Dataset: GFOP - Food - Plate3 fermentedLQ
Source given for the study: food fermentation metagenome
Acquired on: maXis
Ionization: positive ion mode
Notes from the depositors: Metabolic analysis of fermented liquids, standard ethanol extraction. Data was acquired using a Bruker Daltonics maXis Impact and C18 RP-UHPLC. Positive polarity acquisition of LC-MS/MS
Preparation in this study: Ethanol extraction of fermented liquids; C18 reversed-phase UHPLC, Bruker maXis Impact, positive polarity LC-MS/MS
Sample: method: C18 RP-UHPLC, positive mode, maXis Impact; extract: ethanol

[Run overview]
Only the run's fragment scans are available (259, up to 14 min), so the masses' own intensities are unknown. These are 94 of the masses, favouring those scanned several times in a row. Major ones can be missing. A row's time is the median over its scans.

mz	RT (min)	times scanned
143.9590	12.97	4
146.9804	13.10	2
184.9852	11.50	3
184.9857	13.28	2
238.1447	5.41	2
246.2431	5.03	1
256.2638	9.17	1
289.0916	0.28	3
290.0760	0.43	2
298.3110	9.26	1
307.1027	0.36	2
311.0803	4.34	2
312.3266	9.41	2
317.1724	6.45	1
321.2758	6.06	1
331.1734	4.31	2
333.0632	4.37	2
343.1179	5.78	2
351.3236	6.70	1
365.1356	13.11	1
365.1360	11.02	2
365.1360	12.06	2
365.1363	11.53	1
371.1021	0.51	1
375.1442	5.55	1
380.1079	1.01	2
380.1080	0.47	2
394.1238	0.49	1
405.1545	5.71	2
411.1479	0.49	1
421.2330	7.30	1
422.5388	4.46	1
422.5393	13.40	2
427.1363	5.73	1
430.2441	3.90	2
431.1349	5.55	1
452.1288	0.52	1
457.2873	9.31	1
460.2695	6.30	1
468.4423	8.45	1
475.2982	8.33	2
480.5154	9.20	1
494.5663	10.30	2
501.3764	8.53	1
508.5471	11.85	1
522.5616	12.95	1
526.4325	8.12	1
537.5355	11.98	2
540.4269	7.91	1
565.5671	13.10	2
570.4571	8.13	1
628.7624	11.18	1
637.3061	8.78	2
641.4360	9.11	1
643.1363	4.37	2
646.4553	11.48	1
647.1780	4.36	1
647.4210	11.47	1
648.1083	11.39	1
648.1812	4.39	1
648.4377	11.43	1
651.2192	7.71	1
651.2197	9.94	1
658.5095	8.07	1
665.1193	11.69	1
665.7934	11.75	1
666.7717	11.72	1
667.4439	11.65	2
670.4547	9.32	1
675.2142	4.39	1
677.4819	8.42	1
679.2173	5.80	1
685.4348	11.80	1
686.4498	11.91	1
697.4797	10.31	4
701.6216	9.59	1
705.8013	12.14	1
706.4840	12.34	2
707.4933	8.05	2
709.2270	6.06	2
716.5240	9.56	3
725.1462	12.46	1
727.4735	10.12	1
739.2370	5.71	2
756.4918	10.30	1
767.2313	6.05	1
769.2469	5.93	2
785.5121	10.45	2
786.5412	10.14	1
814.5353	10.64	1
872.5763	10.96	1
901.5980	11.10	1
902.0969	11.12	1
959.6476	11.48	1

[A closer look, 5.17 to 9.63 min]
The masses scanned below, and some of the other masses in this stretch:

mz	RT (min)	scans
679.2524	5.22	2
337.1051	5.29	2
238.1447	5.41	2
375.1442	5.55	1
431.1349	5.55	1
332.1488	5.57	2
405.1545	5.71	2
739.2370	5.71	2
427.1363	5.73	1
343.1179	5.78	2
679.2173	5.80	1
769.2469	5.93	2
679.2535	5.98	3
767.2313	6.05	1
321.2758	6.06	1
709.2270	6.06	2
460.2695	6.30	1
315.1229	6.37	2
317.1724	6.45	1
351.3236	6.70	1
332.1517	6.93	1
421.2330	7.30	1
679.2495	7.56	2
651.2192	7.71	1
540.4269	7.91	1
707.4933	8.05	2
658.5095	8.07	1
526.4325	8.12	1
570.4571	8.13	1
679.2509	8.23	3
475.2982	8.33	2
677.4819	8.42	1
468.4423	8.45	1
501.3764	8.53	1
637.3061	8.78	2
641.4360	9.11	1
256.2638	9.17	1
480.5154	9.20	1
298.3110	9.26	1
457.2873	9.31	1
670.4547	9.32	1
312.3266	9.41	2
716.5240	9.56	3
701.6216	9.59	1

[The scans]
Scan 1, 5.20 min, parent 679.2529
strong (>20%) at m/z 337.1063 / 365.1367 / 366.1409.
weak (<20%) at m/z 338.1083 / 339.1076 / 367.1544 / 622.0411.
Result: Tentative formulas, best first: C40H39O10+, score 0.13.

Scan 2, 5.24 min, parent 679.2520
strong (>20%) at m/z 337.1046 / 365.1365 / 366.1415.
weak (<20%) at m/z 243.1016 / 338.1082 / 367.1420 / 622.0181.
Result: Tentative formulas, best first: C40H39O10+, score 0.12.

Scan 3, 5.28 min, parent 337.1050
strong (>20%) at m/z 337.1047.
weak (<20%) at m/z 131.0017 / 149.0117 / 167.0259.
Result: The ion is C18H18NaO5+. Another ion of the same compound would help confirm this.

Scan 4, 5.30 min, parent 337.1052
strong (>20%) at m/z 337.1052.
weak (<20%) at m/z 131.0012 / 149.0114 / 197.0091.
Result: The ion is C18H18NaO5+. Another ion of the same compound would help confirm this.

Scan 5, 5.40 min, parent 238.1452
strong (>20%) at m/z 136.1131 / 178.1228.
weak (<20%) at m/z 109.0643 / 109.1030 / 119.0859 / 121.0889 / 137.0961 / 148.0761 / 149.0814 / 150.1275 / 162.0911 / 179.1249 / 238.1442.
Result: Losses from the precursor: C2H4O2 to 178.1228. C13H20NO3+; most likely C13H19NO3 as [M+H]+. No structure assigned.

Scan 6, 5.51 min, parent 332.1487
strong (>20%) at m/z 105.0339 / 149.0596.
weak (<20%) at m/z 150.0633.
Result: [M+NH4]+ of C18H18O5; probably Diethylene glycol dibenzoate, O=C(OCCOCCOC(=O)c1ccccc1)c1ccccc1 or a near isomer. Class: Benzene and substituted derivatives.
Ranked candidates for C18H18O5 [M+NH4]+: Diethylene glycol dibenzoate, O=C(OCCOCCOC(=O)c1ccccc1)c1ccccc1 0.49; not listed 0.51

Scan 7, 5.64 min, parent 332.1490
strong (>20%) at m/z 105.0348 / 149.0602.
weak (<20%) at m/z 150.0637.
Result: [M+NH4]+ of C18H18O5; probably Diethylene glycol dibenzoate, O=C(OCCOCCOC(=O)c1ccccc1)c1ccccc1 or a near isomer. Class: Benzene and substituted derivatives.
Ranked candidates for C18H18O5 [M+NH4]+: Diethylene glycol dibenzoate, O=C(OCCOCCOC(=O)c1ccccc1)c1ccccc1 0.49; not listed 0.51

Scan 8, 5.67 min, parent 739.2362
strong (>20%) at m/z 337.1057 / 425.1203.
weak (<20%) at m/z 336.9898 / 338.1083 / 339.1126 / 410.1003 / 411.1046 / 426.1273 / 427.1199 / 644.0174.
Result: Tentative formulas, best first: C34H44O16P+, score 0.17.

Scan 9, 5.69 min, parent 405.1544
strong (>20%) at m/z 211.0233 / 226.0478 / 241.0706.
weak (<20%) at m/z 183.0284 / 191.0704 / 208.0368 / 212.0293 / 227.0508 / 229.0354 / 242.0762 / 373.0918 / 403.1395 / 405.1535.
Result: C21H25O8+; most likely C21H24O8 as [M+H]+. No structure assigned.
Ranked candidates for C21H24O8 [M+H]+: Citromitin, COc1ccc(C2CC(=O)c3c(OC)c(OC)c(OC)c(OC)c3O2)cc1OC 0.41; COc1c(C)cc(C2CC(=O)c3c(OC)c(OC)c(OC)c(OC)c3O2)cc1O 0.05; COc1ccc(C=CC(=O)c2c(O)c(OC)c(OC)c(OC)c2OC)cc1OC 0.05; not listed 0.49

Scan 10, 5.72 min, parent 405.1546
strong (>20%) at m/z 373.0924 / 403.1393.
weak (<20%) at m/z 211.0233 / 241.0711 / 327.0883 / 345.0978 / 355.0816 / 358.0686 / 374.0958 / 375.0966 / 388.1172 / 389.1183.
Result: The ion is C21H25O8+. A better scan would help confirm this. Some main peaks are unassigned, so the spectrum may be mixed.

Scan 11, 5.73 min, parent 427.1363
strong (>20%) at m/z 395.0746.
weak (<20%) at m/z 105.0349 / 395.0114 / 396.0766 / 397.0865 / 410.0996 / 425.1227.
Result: Elutes with scan 9, and together they fit one molecule, C21H24O8, as [M+H]+ there and [M+Na]+ here. That would make the ion C21H24NaO8+.

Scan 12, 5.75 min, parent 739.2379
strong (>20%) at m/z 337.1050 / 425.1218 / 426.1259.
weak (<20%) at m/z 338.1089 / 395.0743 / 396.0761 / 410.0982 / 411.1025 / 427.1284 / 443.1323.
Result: Tentative formulas, best first: C39H40NaO13+, score 0.10.

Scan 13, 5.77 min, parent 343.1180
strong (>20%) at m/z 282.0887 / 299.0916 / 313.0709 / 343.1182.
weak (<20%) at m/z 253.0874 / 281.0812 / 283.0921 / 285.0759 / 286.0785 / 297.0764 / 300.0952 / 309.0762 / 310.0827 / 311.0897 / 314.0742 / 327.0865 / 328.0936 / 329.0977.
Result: Neutral formula C19H18O6 ([M+H]+); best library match Scutellarein tetramethyl ether, SMILES c1cc(-c2cc(=O)c3c(OC)c(OC)c(OC)cc3o2)ccc1OC. (Phenylpropanoids and polyketides / Flavonoids)

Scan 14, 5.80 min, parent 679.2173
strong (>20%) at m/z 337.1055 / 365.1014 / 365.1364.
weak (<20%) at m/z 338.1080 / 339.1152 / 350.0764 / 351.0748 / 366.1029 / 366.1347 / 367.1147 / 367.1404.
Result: Tentative formulas, best first: C27H39N2O18+, score 0.13.

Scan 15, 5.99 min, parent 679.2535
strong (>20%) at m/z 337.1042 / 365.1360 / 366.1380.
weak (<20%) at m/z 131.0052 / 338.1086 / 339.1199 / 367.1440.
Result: Tentative formulas, best first: C33H44O13P+, score 0.14.

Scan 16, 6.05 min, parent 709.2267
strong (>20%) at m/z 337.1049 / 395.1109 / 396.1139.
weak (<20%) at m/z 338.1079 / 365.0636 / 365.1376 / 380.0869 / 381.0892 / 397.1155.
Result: Tentative formulas, best first: C40H37O12+, score 0.16.

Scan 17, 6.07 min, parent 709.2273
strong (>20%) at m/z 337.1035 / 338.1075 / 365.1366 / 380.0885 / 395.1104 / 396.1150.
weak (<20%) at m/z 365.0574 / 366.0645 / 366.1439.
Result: Tentative formulas, best first: C40H37O12+, score 0.20.

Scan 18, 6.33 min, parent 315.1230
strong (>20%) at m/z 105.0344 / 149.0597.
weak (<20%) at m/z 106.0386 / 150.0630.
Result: [M+H]+ of C18H18O5; probably Diethylene glycol dibenzoate, O=C(OCCOCCOC(=O)c1ccccc1)c1ccccc1 or a near isomer.
Ranked candidates for C18H18O5 [M+H]+: Diethylene glycol dibenzoate, O=C(OCCOCCOC(=O)c1ccccc1)c1ccccc1 0.42; not listed 0.58

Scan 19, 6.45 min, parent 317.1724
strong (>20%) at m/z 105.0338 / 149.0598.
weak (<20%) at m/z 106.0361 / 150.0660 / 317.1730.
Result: No annotation.

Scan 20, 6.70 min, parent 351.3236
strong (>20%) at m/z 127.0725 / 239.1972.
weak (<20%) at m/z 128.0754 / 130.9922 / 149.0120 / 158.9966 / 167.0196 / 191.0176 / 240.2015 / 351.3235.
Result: C19H39N6+; most likely C19H38N6 as [M+H]+. No structure assigned. A better scan would help confirm this.
Ranked candidates for C19H38N6 [M+H]+: CC(C)(C)CC(C)(C)Nc1nc(N)nc(NC(C)(C)CC(C)(C)C)n1 (in silico) 0.11; CCC(C)(C)C(C)(C)N(c1nc(N)nc(N)n1)C(C)(C)C(C)(C)CC 0.04; not listed 0.85

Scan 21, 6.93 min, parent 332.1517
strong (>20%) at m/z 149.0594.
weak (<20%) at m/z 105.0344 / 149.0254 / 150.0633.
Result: [M+NH4]+ of C18H18O5; probably Diethylene glycol dibenzoate, O=C(OCCOCCOC(=O)c1ccccc1)c1ccccc1 or a near isomer. Class: Benzene and substituted derivatives.
Ranked candidates for C18H18O5 [M+NH4]+: Diethylene glycol dibenzoate, O=C(OCCOCCOC(=O)c1ccccc1)c1ccccc1 0.49; not listed 0.51

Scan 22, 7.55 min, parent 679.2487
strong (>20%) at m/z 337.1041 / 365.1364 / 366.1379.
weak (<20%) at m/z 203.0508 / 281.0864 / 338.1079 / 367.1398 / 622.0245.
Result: Tentative formulas, best first: C29H43O18+, score 0.09.

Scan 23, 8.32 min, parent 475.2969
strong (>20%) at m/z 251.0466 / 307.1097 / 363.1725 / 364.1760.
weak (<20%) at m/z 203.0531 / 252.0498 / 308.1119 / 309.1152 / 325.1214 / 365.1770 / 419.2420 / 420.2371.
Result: C28H44O4P+; most likely C28H43O4P as [M+H]+. No structure assigned. Class: Organic phosphoric acids and derivatives.

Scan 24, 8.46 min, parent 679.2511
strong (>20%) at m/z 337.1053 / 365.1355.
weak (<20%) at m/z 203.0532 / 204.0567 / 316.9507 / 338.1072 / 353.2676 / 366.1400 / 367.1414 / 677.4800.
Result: Tentative formulas, best first: C38H40NaO10+, score 0.08.

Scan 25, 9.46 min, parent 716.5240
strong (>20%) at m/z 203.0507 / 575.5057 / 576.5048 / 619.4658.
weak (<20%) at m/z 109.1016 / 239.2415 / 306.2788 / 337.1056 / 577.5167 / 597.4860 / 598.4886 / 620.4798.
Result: phosphatidylethanolamine; PE 34:2; C39H74NO8P; [M+H]+.

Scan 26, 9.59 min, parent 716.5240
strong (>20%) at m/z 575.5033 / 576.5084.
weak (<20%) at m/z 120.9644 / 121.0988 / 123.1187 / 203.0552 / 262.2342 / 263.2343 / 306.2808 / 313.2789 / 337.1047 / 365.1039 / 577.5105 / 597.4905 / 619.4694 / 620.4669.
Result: [M+H]+ of PE 34:2, C39H74NO8P (rule-based lipid annotation).

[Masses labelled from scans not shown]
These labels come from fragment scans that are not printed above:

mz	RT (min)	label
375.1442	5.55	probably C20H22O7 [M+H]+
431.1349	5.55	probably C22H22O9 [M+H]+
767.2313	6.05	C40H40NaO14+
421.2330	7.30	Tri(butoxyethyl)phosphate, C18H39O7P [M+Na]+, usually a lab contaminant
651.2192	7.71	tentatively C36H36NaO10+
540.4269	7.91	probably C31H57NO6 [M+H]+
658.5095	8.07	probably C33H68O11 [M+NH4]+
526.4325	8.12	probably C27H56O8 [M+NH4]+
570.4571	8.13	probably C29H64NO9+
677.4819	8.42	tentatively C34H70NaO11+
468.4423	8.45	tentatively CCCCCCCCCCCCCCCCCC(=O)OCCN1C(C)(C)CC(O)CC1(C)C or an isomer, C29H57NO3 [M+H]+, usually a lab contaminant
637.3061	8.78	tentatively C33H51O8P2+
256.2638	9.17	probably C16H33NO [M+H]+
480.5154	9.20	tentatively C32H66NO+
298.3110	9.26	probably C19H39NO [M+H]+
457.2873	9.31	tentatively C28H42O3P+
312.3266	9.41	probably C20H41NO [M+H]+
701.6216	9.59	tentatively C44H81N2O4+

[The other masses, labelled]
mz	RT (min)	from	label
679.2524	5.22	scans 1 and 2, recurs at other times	no label (perhaps background, or a peak's tail)
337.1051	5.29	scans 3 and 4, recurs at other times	probably C18H18NaO5+ (perhaps background, or a peak's tail)
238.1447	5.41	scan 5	probably C13H19NO3 [M+H]+
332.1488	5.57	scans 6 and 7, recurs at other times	likely Diethylene glycol dibenzoate or an isomer, C18H18O5 [M+NH4]+, usually a lab contaminant (perhaps background, or a peak's tail)
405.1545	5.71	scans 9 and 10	probably C21H24O8 [M+H]+
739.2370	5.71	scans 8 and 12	no label
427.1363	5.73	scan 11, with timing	probably [M+Na]+ of the molecule that gives 405.1545 (C21H24O8)
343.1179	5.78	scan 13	putatively Scutellarein tetramethyl ether, C19H18O6 [M+H]+
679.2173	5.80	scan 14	no label
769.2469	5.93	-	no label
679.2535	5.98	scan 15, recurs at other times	no label (perhaps background, or a peak's tail)
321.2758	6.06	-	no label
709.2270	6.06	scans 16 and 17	no label
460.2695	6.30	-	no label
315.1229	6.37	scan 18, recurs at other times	likely Diethylene glycol dibenzoate or an isomer, C18H18O5 [M+H]+, usually a lab contaminant (perhaps background, or a peak's tail)
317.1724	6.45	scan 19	no label
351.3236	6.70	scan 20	probably C19H38N6 [M+H]+
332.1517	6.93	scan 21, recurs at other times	likely Diethylene glycol dibenzoate or an isomer, C18H18O5 [M+NH4]+, usually a lab contaminant (perhaps background, or a peak's tail)
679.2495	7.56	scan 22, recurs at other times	no label (perhaps background, or a peak's tail)
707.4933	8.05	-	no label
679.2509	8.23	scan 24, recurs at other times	no label (perhaps background, or a peak's tail)
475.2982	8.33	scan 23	probably C28H43O4P [M+H]+
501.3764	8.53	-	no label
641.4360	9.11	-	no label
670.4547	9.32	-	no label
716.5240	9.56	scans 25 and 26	PE 34:2, C39H74NO8P [M+H]+

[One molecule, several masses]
- At 5.71 min, 2 masses probably come from one molecule, C21H24O8: 405.1545 [M+H]+ and 427.1363 [M+Na]+.